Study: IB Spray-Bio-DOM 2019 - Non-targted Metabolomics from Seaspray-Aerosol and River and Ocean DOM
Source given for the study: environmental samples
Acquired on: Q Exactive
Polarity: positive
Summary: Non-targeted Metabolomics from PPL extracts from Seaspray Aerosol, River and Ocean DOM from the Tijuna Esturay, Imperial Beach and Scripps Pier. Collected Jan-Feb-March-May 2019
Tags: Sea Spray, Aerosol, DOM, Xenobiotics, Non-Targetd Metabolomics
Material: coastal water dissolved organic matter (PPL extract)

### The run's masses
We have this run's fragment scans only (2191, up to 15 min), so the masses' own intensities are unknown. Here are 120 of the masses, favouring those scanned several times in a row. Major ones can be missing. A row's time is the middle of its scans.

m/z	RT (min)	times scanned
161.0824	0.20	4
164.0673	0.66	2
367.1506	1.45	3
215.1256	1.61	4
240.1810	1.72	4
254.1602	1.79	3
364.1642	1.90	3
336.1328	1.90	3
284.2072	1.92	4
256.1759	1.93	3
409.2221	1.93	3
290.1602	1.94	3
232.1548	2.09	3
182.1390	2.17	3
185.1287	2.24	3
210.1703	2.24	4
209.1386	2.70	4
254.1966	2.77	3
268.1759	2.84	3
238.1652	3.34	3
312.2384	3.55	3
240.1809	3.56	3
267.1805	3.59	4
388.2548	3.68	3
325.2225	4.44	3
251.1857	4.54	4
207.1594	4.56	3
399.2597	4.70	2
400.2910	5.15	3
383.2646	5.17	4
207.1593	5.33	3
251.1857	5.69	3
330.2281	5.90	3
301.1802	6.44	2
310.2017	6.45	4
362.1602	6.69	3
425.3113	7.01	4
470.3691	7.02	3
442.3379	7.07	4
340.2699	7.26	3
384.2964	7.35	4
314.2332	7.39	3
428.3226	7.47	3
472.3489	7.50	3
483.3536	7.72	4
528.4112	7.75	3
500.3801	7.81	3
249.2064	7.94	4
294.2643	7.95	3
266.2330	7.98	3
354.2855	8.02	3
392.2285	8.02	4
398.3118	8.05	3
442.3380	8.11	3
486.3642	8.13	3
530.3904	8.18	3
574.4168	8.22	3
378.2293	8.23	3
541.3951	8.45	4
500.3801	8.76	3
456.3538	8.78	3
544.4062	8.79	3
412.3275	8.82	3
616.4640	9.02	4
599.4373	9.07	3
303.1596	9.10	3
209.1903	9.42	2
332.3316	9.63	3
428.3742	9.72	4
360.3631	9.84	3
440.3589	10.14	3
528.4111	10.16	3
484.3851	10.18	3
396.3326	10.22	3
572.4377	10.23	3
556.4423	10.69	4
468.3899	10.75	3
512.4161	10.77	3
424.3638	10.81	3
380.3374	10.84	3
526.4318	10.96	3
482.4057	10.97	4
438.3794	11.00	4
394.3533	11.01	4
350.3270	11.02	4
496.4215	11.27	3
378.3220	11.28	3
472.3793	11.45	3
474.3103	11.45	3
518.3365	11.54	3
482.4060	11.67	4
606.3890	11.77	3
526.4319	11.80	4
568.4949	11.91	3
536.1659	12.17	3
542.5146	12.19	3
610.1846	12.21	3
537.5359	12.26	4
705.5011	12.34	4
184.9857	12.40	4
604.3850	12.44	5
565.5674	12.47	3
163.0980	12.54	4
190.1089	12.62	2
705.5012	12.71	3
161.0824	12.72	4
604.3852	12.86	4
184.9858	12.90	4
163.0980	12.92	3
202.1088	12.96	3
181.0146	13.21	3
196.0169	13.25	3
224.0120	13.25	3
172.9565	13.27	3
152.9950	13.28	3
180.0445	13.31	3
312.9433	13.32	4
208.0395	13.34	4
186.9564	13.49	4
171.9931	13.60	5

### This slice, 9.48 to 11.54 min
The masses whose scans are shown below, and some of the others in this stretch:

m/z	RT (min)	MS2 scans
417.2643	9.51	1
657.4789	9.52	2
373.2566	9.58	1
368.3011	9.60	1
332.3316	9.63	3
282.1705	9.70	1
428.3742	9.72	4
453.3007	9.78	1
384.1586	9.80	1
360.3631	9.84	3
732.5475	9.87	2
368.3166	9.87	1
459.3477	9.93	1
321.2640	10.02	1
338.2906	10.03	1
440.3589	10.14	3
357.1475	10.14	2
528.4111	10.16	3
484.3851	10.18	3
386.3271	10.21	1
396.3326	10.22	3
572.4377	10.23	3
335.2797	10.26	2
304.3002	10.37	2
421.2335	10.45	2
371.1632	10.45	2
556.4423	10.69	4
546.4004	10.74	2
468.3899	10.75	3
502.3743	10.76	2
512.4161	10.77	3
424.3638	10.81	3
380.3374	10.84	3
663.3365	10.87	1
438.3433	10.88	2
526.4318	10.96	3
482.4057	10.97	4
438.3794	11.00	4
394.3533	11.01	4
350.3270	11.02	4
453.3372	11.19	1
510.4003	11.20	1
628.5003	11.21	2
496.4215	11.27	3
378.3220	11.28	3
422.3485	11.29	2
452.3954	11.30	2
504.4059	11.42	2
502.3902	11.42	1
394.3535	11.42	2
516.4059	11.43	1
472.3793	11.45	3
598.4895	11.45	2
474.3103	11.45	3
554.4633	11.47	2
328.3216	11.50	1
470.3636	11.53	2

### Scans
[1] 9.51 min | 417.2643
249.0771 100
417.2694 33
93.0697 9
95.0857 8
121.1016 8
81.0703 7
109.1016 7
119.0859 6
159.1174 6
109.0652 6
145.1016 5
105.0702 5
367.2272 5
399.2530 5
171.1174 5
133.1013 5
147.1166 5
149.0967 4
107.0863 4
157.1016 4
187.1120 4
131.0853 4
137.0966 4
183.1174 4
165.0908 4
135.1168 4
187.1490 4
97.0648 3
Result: The ion is C25H37O5+.
Annotated peaks: 81.0703 C6H9+; 93.0697 C7H9+; 95.0857 C7H11+; 105.0702 C8H9+; 107.0863 C8H11+; 109.0652 C7H9O+; 109.1016 C8H13+; 119.0859 C9H11+; 121.1016 C9H13+; 131.0853 C10H11+; 133.1013 C10H13+; 137.0966 C9H13O+; 145.1016 C11H13+; 147.1166 C11H15+; 149.0967 C10H13O+; 157.1016 C12H13+; 159.1174 C12H15+; 171.1174 C13H15+; 187.1120 C13H15O+; 249.0771 C13H13O5+ (C12H24 lost); 367.2272 C24H31O3+; 399.2530 C25H35O4+ (H2O lost)

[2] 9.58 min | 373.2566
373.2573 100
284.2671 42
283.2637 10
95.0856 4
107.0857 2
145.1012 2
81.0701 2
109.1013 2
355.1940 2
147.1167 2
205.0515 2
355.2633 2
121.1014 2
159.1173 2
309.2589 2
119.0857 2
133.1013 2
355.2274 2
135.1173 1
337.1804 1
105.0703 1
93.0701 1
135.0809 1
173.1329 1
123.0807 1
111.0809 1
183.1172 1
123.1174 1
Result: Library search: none. No formula scored well. By mass alone: 145.1012 C11H13+, 107.0857 C8H11+, 95.0856 C7H11+, 81.0701 C6H9+.

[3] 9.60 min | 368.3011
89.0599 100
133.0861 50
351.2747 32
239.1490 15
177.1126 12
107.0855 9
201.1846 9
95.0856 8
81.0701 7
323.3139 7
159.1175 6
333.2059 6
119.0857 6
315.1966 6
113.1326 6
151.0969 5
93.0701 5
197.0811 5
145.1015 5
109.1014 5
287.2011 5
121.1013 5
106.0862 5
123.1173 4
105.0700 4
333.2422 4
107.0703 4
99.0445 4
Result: [M+NH4]+ of C18H38O6; a weak lead is 3,6,9,12,15-Pentaoxatricosan-1-ol, CCCCCCCCOCCOCCOCCOCCOCCO or something close to it. Class: Organooxygen compounds.
Chance of each structure for C18H38O6 [M+NH4]+: 3,6,9,12,15-Pentaoxatricosan-1-ol, CCCCCCCCOCCOCCOCCOCCOCCO, p=0.37; CCC(C)CCCCOCCOCCOCCOCCOCCO, p=0.03; not listed, p=0.60
Annotated peaks: 81.0701 C6H9+; 89.0599 C4H9O2+; 93.0701 C7H9+; 95.0856 C7H11+; 105.0700 C8H9+; 107.0855 C8H11+; 109.1014 C8H13+; 113.1326 C8H17+; 119.0857 C9H11+; 121.1013 C9H13+; 123.1173 C9H15+; 133.0861 C6H13O3+; 145.1015 C11H13+; 151.0969 C6H15O4+; 159.1175 C12H15+; 177.1126 C8H17O4+; 201.1846 C12H25O2+; 239.1490 C10H23O6+ (C8H19N lost); 351.2747 C18H39O6+ (NH3 lost)

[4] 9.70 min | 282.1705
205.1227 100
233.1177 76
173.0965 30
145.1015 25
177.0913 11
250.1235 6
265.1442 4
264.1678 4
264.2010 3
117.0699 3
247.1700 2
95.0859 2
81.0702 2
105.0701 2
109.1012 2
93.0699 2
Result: [M+NH4]+ of C15H20O4; best candidate, uncertain: COC(=O)C(C)Cc1ccc(C(C)C(=O)OC)cc1.
Chance of each structure for C15H20O4 [M+NH4]+: COC(=O)C(C)Cc1ccc(C(C)C(=O)OC)cc1, p=0.52; not listed, p=0.48
Annotated peaks: 145.1015 C11H13+ (C4H11NO4 lost); 173.0965 C12H13O+; 177.0913 C11H13O2+ (C4H11NO2 lost); 205.1227 C13H17O2+ (C2H7NO2 lost); 233.1177 C14H17O3+

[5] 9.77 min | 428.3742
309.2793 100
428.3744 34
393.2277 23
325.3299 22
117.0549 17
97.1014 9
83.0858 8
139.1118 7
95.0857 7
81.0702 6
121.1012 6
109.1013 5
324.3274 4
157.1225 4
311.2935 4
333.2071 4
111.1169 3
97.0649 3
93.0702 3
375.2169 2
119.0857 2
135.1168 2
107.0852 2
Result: The ion is C25H50NO4+.
Chance of each structure for C25H50NO4 [M]+: CCCCCCCCC=CCCCCCCCC(=O)OCC[N+](C)(CCO)CCO, p=0.10; not listed, p=0.90
Annotated peaks: 81.0702 C6H9+; 83.0858 C6H11+; 95.0857 C7H11+; 97.1014 C7H13+; 109.1013 C8H13+; 117.0549 C5H9O3+; 121.1012 C9H13+; 139.1118 C9H15O+; 309.2793 C20H37O2+ (C5H13NO2 lost); 324.3274 C21H42NO+ (C4H8O3 lost); 428.3744 C25H50NO4+ (precursor)

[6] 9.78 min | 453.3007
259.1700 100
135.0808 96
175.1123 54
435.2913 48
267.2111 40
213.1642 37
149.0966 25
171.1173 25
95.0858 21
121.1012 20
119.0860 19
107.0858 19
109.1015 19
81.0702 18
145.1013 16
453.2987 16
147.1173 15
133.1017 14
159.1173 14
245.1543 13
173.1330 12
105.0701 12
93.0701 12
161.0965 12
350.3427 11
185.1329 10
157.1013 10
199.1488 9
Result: The ion is C29H41O4+.
Annotated peaks: 81.0702 C6H9+; 93.0701 C7H9+; 95.0858 C7H11+; 105.0701 C8H9+; 107.0858 C8H11+; 109.1015 C8H13+; 119.0860 C9H11+; 121.1012 C9H13+; 133.1017 C10H13+; 135.0808 C9H11O+; 145.1013 C11H13+; 147.1173 C11H15+; 149.0966 C10H13O+; 157.1013 C12H13+; 159.1173 C12H15+; 161.0965 C11H13O+; 171.1173 C13H15+; 173.1330 C13H17+; 175.1123 C12H15O+; 185.1329 C14H17+; 199.1488 C15H19+; 213.1642 C16H21+; 245.1543 C16H21O2+; 259.1700 C17H23O2+ (C12H18O2 lost); 267.2111 C20H27+ (C9H14O4 lost); 435.2913 C29H39O3+ (H2O lost); 453.2987 C29H41O4+ (precursor)

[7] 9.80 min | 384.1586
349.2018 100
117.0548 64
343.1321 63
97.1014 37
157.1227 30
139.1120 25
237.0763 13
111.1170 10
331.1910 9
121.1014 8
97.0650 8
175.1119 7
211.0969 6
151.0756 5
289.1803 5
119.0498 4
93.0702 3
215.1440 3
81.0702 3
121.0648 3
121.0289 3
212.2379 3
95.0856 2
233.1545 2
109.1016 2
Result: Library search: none. No formula scored well. By mass alone: 157.1227 C9H17O2+, 151.0756 C9H11O2+, 139.1120 C9H15O+, 121.1014 C9H13+, 117.0548 C5H9O3+, 111.1170 C8H15+, 97.1014 C7H13+, 97.0650 C6H9O+.

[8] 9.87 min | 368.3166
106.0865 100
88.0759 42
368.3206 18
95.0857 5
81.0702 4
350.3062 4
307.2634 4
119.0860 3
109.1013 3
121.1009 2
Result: [M+H]+ of FA 18:2 amide of diethanolamine, C22H41NO3.
Annotated peaks: 81.0702 C6H9+; 88.0759 C4H10NO+; 95.0857 C7H11+; 106.0865 C4H12NO2+; 307.2634 C20H35O2+ (C2H7NO lost); 350.3062 C22H40NO2+ (H2O lost); 368.3206 C22H42NO3+ (precursor)

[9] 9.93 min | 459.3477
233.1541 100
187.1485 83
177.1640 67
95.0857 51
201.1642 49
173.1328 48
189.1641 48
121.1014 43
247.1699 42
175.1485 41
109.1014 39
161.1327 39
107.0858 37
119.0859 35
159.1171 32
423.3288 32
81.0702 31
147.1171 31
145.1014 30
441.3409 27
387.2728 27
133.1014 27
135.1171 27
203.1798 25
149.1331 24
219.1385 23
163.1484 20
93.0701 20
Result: Ion C29H47O4+, likely [M+H]+ of C29H46O4; structure open. Class: Prenol lipids.
Annotated peaks: 81.0702 C6H9+; 93.0701 C7H9+; 95.0857 C7H11+; 107.0858 C8H11+; 109.1014 C8H13+; 119.0859 C9H11+; 121.1014 C9H13+; 133.1014 C10H13+; 135.1171 C10H15+; 145.1014 C11H13+; 147.1171 C11H15+; 149.1331 C11H17+; 159.1171 C12H15+; 161.1327 C12H17+; 163.1484 C12H19+; 173.1328 C13H17+; 175.1485 C13H19+; 177.1640 C13H21+; 187.1485 C14H19+; 189.1641 C14H21+; 201.1642 C15H21+; 203.1798 C15H23+; 219.1385 C14H19O2+; 233.1541 C15H21O2+; 247.1699 C16H23O2+

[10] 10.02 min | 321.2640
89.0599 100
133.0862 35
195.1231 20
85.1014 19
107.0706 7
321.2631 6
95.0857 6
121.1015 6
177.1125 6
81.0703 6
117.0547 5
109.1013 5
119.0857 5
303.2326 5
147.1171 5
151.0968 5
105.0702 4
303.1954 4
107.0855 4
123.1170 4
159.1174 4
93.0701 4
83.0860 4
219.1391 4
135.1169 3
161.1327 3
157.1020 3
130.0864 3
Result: [M+H]+ of C17H36O5; a weak lead is 2-[2-[2-(2-nonoxyethoxy)ethoxy]ethoxy]ethanol, CCCCCCCCCOCCOCCOCCOCCO or something close to it. Class: Organooxygen compounds.
Chance of each structure for C17H36O5 [M+H]+: 2-[2-[2-(2-nonoxyethoxy)ethoxy]ethoxy]ethanol, CCCCCCCCCOCCOCCOCCOCCO, p=0.20; not listed, p=0.80
Annotated peaks: 81.0703 C6H9+; 85.1014 C6H13+; 95.0857 C7H11+; 105.0702 C8H9+; 107.0706 C4H11O3+; 107.0855 C8H11+; 109.1013 C8H13+; 117.0547 C5H9O3+; 119.0857 C9H11+; 121.1015 C9H13+; 123.1170 C9H15+; 147.1171 C11H15+; 151.0968 C6H15O4+ (C11H22O lost); 159.1174 C12H15+; 195.1231 C8H19O5+ (C9H18 lost); 321.2631 C17H37O5+ (precursor)

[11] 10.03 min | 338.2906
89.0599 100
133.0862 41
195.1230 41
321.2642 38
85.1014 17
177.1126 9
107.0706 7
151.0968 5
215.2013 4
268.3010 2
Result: Appears at about the same time as scan 10, and the two masses fit one molecule, C17H36O5, as [M+H]+ there and [M+NH4]+ here. So this ion is probably C17H40NO5+.
Chance of each structure for C17H36O5 [M+NH4]+: 2-[2-[2-(2-nonoxyethoxy)ethoxy]ethoxy]ethanol, CCCCCCCCCOCCOCCOCCOCCO, p=0.34; 2-[2-[2-[2-(7-methyloctoxy)ethoxy]ethoxy]ethoxy]ethanol, CC(C)CCCCCCOCCOCCOCCOCCO, p=0.06; not listed, p=0.60
Annotated peaks: 85.1014 C6H13+; 107.0706 C4H11O3+; 151.0968 C6H15O4+ (C11H25NO lost); 195.1230 C8H19O5+ (C9H21N lost); 321.2642 C17H37O5+ (NH3 lost)

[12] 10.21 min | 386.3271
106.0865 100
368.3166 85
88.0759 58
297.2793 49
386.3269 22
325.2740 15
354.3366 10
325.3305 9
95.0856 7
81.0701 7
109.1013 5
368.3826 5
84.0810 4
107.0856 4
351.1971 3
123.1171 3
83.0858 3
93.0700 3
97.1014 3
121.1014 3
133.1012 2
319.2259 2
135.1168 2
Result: The ion is C22H44NO4+. Class: Fatty Acyls.
Annotated peaks: 81.0701 C6H9+; 84.0810 C5H10N+; 88.0759 C4H10NO+; 95.0856 C7H11+; 106.0865 C4H12NO2+; 109.1013 C8H13+; 297.2793 C19H37O2+ (C3H7NO2 lost); 325.2740 C20H37O3+ (C2H7NO lost); 368.3166 C22H42NO3+ (H2O lost); 386.3269 C22H44NO4+ (precursor)

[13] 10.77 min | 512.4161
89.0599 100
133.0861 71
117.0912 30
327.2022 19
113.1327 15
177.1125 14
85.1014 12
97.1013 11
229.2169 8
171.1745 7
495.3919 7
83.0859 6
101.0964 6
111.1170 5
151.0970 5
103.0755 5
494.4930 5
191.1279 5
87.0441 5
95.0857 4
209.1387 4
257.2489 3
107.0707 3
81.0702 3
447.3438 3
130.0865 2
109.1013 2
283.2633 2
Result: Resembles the [M+NH4]+ spectrum of Polidocanol (CCCCCCCCCCCCOCCOCCOCCOCCOCCOCCOCCOCCOCCO, m/z 600.4681); the precursor differs by -C4H8O2. That gives C26H54O8 ([M+NH4]+). Treat the relationship as a lead only.
Annotated peaks: 83.0859 C6H11+; 85.1014 C6H13+; 87.0441 C4H7O2+; 89.0599 C4H9O2+; 97.1013 C7H13+; 107.0707 C4H11O3+; 111.1170 C8H15+; 113.1327 C8H17+; 117.0912 C6H13O2+; 133.0861 C6H13O3+; 151.0970 C6H15O4+; 177.1125 C8H17O4+; 257.2489 C16H33O2+; 327.2022 C14H31O8+ (C12H27N lost)

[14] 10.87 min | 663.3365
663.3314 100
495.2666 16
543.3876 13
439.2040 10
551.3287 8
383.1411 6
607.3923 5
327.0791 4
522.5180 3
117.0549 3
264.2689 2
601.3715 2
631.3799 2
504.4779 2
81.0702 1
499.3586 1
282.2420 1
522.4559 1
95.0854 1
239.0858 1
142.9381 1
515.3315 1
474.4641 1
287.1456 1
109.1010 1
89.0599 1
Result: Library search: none. No formula scored well. By mass alone: 117.0549 C5H9O3+, 95.0854 C7H11+, 81.0702 C6H9+.

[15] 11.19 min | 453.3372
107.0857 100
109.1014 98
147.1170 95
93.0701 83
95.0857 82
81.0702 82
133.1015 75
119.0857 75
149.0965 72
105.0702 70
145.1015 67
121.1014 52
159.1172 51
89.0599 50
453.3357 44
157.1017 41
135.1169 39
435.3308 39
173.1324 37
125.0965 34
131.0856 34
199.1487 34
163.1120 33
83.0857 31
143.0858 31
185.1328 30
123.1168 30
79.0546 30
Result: Ion C30H45O3+, likely [M+H]+ of C30H44O3; structure open. Class: Prenol lipids.
Annotated peaks: 79.0546 C6H7+; 81.0702 C6H9+; 83.0857 C6H11+; 93.0701 C7H9+; 95.0857 C7H11+; 105.0702 C8H9+; 107.0857 C8H11+; 109.1014 C8H13+; 119.0857 C9H11+; 121.1014 C9H13+; 123.1168 C9H15+; 125.0965 C8H13O+; 131.0856 C10H11+; 133.1015 C10H13+; 135.1169 C10H15+; 143.0858 C11H11+; 145.1015 C11H13+; 147.1170 C11H15+; 149.0965 C10H13O+; 157.1017 C12H13+; 159.1172 C12H15+; 163.1120 C11H15O+; 173.1324 C13H17+; 185.1328 C14H17+; 199.1487 C15H19+; 453.3357 C30H45O3+ (precursor)

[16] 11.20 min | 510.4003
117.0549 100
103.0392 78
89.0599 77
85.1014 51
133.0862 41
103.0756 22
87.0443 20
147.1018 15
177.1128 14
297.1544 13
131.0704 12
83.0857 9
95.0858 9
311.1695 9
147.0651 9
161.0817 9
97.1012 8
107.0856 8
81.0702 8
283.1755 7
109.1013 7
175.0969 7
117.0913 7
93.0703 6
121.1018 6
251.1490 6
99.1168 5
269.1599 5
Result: Ion C26H56NO8+, likely [M+NH4]+ of C26H52O8; structure open. Class: Carboxylic acids and derivatives.
Chance of each structure for C26H52O8 [M+NH4]+: CCCCCCCCCCCCCOCCOCCOCCOCCOCCOCC(=O)OC, p=0.52; not listed, p=0.48
Annotated peaks: 81.0702 C6H9+; 83.0857 C6H11+; 85.1014 C6H13+; 87.0443 C4H7O2+; 89.0599 C4H9O2+; 93.0703 C7H9+; 95.0858 C7H11+; 97.1012 C7H13+; 99.1168 C7H15+; 103.0392 C4H7O3+; 103.0756 C5H11O2+; 107.0856 C8H11+; 109.1013 C8H13+; 117.0549 C5H9O3+; 117.0913 C6H13O2+; 121.1018 C9H13+; 131.0704 C6H11O3+; 133.0862 C6H13O3+; 147.0651 C6H11O4+; 147.1018 C7H15O3+; 161.0817 C7H13O4+; 175.0969 C8H15O4+; 177.1128 C8H17O4+; 251.1490 C11H23O6+; 269.1599 C11H25O7+; 283.1755 C12H27O7+; 297.1544 C12H25O8+

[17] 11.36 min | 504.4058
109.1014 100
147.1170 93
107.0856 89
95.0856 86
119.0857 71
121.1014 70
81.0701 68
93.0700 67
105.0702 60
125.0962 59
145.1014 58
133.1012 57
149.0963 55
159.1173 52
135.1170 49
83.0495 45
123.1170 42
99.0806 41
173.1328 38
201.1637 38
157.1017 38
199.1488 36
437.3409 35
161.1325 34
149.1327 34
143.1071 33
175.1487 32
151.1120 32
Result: The ion is C31H54NO4+.
Annotated peaks: 81.0701 C6H9+; 83.0495 C5H7O+; 93.0700 C7H9+; 95.0856 C7H11+; 99.0806 C6H11O+; 105.0702 C8H9+; 107.0856 C8H11+; 109.1014 C8H13+; 119.0857 C9H11+; 121.1014 C9H13+; 123.1170 C9H15+; 125.0962 C8H13O+; 133.1012 C10H13+; 135.1170 C10H15+; 143.1071 C8H15O2+; 145.1014 C11H13+; 147.1170 C11H15+; 149.0963 C10H13O+; 149.1327 C11H17+; 151.1120 C10H15O+; 157.1017 C12H13+; 159.1173 C12H15+; 161.1325 C12H17+; 173.1328 C13H17+; 175.1487 C13H19+; 199.1488 C15H19+; 201.1637 C15H21+; 437.3409 C30H45O2+

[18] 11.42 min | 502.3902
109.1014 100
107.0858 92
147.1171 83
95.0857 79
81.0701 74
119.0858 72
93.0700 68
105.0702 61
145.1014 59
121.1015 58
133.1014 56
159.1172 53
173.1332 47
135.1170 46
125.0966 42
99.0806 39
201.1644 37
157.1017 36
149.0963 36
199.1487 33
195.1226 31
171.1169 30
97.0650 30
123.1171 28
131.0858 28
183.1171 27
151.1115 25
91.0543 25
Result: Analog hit: Zizyberanalic acid | C=C(C)C1CCC2(C(=O)O)CCC3(C)C(CCC4C5(C)C(C=O)C(O)C(C)(C)C5CCC43C)C12 | [M+NH4]+ | delta +14.0157 | +CH2. So [M+NH4]+ of C31H48O4. The link is tentative.
Annotated peaks: 81.0701 C6H9+; 91.0543 C7H7+; 93.0700 C7H9+; 95.0857 C7H11+; 97.0650 C6H9O+; 105.0702 C8H9+; 107.0858 C8H11+; 109.1014 C8H13+; 119.0858 C9H11+; 121.1015 C9H13+; 123.1171 C9H15+; 131.0858 C10H11+; 133.1014 C10H13+; 135.1170 C10H15+; 145.1014 C11H13+; 147.1171 C11H15+; 149.0963 C10H13O+; 157.1017 C12H13+; 159.1172 C12H15+; 171.1169 C13H15+; 173.1332 C13H17+; 183.1171 C14H15+; 199.1487 C15H19+; 201.1644 C15H21+

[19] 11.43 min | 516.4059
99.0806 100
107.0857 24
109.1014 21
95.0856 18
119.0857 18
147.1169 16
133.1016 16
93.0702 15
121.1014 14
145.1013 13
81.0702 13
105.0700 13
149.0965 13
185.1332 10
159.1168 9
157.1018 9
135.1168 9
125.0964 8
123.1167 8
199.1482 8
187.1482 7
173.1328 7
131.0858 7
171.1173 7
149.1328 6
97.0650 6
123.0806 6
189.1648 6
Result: The ion is C32H54NO4+.
Annotated peaks: 81.0702 C6H9+; 93.0702 C7H9+; 95.0856 C7H11+; 97.0650 C6H9O+; 99.0806 C6H11O+; 105.0700 C8H9+; 107.0857 C8H11+; 109.1014 C8H13+; 119.0857 C9H11+; 121.1014 C9H13+; 123.0806 C8H11O+; 123.1167 C9H15+; 125.0964 C8H13O+; 131.0858 C10H11+; 133.1016 C10H13+; 135.1168 C10H15+; 145.1013 C11H13+; 147.1169 C11H15+; 149.0965 C10H13O+; 149.1328 C11H17+; 157.1018 C12H13+; 159.1168 C12H15+; 171.1173 C13H15+; 173.1328 C13H17+; 185.1332 C14H17+; 187.1482 C14H19+; 189.1648 C14H21+; 199.1482 C15H19+

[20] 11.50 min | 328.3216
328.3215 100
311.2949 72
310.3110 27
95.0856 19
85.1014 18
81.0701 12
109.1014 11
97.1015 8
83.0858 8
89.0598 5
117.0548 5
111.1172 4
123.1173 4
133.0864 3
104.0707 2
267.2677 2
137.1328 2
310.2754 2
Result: Likely NAE 18:0, CCCCCCCCCCCCCCCCCC(=O)NCCO or a close isomer (C20H41NO2, [M+H]+). Class: Organonitrogen compounds.
Annotated peaks: 81.0701 C6H9+; 83.0858 C6H11+; 85.1014 C6H13+; 95.0856 C7H11+; 97.1015 C7H13+; 109.1014 C8H13+; 111.1172 C8H15+; 123.1173 C9H15+; 310.3110 C20H40NO+ (H2O lost); 311.2949 C20H39O2+ (NH3 lost); 328.3215 C20H42NO2+ (precursor)

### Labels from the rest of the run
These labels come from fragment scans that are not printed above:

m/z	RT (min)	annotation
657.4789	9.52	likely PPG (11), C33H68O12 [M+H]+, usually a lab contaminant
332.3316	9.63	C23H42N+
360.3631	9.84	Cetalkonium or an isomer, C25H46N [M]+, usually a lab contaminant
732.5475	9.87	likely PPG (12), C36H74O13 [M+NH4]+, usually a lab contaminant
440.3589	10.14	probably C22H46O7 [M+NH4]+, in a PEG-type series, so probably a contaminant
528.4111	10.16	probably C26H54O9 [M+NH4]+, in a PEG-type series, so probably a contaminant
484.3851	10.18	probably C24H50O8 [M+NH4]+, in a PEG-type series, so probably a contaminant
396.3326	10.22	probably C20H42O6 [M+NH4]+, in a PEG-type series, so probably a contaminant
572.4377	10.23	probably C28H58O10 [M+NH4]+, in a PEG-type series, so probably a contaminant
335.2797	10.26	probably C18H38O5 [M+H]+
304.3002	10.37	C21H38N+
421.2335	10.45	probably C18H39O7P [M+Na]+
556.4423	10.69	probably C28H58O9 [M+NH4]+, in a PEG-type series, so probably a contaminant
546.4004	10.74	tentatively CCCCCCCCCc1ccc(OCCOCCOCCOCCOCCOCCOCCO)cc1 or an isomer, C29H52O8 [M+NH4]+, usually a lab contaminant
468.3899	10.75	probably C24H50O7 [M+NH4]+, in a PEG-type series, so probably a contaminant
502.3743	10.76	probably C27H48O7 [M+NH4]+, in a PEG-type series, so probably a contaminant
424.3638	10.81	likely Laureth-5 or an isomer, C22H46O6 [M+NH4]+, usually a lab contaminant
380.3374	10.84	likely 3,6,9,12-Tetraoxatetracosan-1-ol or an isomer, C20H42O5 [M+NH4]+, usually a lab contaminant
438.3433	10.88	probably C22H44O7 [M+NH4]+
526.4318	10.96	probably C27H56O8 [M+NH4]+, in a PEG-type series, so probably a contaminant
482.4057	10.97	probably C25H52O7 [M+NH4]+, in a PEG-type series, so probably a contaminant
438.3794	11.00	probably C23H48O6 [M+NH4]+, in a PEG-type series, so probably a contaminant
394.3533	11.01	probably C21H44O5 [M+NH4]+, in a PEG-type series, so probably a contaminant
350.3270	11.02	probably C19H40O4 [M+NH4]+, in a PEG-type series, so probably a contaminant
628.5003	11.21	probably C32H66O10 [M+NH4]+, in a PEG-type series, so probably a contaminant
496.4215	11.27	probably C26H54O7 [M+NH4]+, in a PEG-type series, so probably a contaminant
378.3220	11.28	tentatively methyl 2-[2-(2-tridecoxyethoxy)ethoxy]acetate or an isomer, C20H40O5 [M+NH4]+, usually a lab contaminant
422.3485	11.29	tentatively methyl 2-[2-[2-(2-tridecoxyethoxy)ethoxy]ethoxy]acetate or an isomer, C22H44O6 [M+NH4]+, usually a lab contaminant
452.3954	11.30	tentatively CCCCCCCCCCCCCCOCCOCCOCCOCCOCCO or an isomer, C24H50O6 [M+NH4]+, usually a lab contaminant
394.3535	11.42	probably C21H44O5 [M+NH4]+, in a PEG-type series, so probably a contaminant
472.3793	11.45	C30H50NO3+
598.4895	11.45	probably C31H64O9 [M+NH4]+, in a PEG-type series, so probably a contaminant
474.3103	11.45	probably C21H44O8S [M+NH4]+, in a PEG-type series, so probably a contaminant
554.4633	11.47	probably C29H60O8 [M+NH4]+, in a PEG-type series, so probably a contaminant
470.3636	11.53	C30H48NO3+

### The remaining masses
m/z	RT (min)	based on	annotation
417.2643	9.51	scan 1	C25H37O5+
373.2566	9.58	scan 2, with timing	probably [M+Na]+ of the molecule that gives 368.3011 (tentatively 3,6,9,12,15-Pentaoxatricosan-1-ol or an isomer), usually a lab contaminant
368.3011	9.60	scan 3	tentatively 3,6,9,12,15-Pentaoxatricosan-1-ol or an isomer, C18H38O6 [M+NH4]+, usually a lab contaminant
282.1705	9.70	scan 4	tentatively COC(=O)C(C)Cc1ccc(C(C)C(=O)OC)cc1, C15H20O4 [M+NH4]+
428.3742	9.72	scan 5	C25H50NO4+
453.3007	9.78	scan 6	C29H41O4+
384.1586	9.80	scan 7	unlabelled
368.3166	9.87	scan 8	FA 18:2 amide of diethanolamine, C22H41NO3 [M+H]+, usually a lab contaminant
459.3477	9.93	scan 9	probably C29H46O4 [M+H]+
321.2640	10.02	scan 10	tentatively 2-[2-[2-(2-nonoxyethoxy)ethoxy]ethoxy]ethanol or an isomer, C17H36O5 [M+H]+, usually a lab contaminant
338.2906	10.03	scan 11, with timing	probably [M+NH4]+ of the molecule that gives 321.2640 (C17H36O5), usually a lab contaminant
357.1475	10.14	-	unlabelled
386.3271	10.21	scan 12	C22H44NO4+
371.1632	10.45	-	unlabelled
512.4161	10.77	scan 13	probably C26H54O8 [M+NH4]+, in a PEG-type series, so probably a contaminant
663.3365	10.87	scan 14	unlabelled
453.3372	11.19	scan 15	probably C30H44O3 [M+H]+
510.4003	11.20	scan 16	probably C26H52O8 [M+NH4]+, in a PEG-type series, so probably a contaminant
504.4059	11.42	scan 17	C31H54NO4+
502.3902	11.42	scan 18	probably C31H48O4 [M+NH4]+
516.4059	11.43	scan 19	C32H54NO4+
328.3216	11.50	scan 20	likely NAE 18:0 or an isomer, C20H41NO2 [M+H]+

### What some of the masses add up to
- At 9.60 min, 2 masses probably come from one molecule, tentatively 3,6,9,12,15-Pentaoxatricosan-1-ol or an isomer (C18H38O6), usually a lab contaminant: 368.3011 [M+NH4]+ and 373.2566 [M+Na]+.
- At 10.02 min, 2 masses probably come from one molecule, tentatively 2-[2-[2-(2-nonoxyethoxy)ethoxy]ethoxy]ethanol or an isomer (C17H36O5), usually a lab contaminant: 321.2640 [M+H]+ and 338.2906 [M+NH4]+.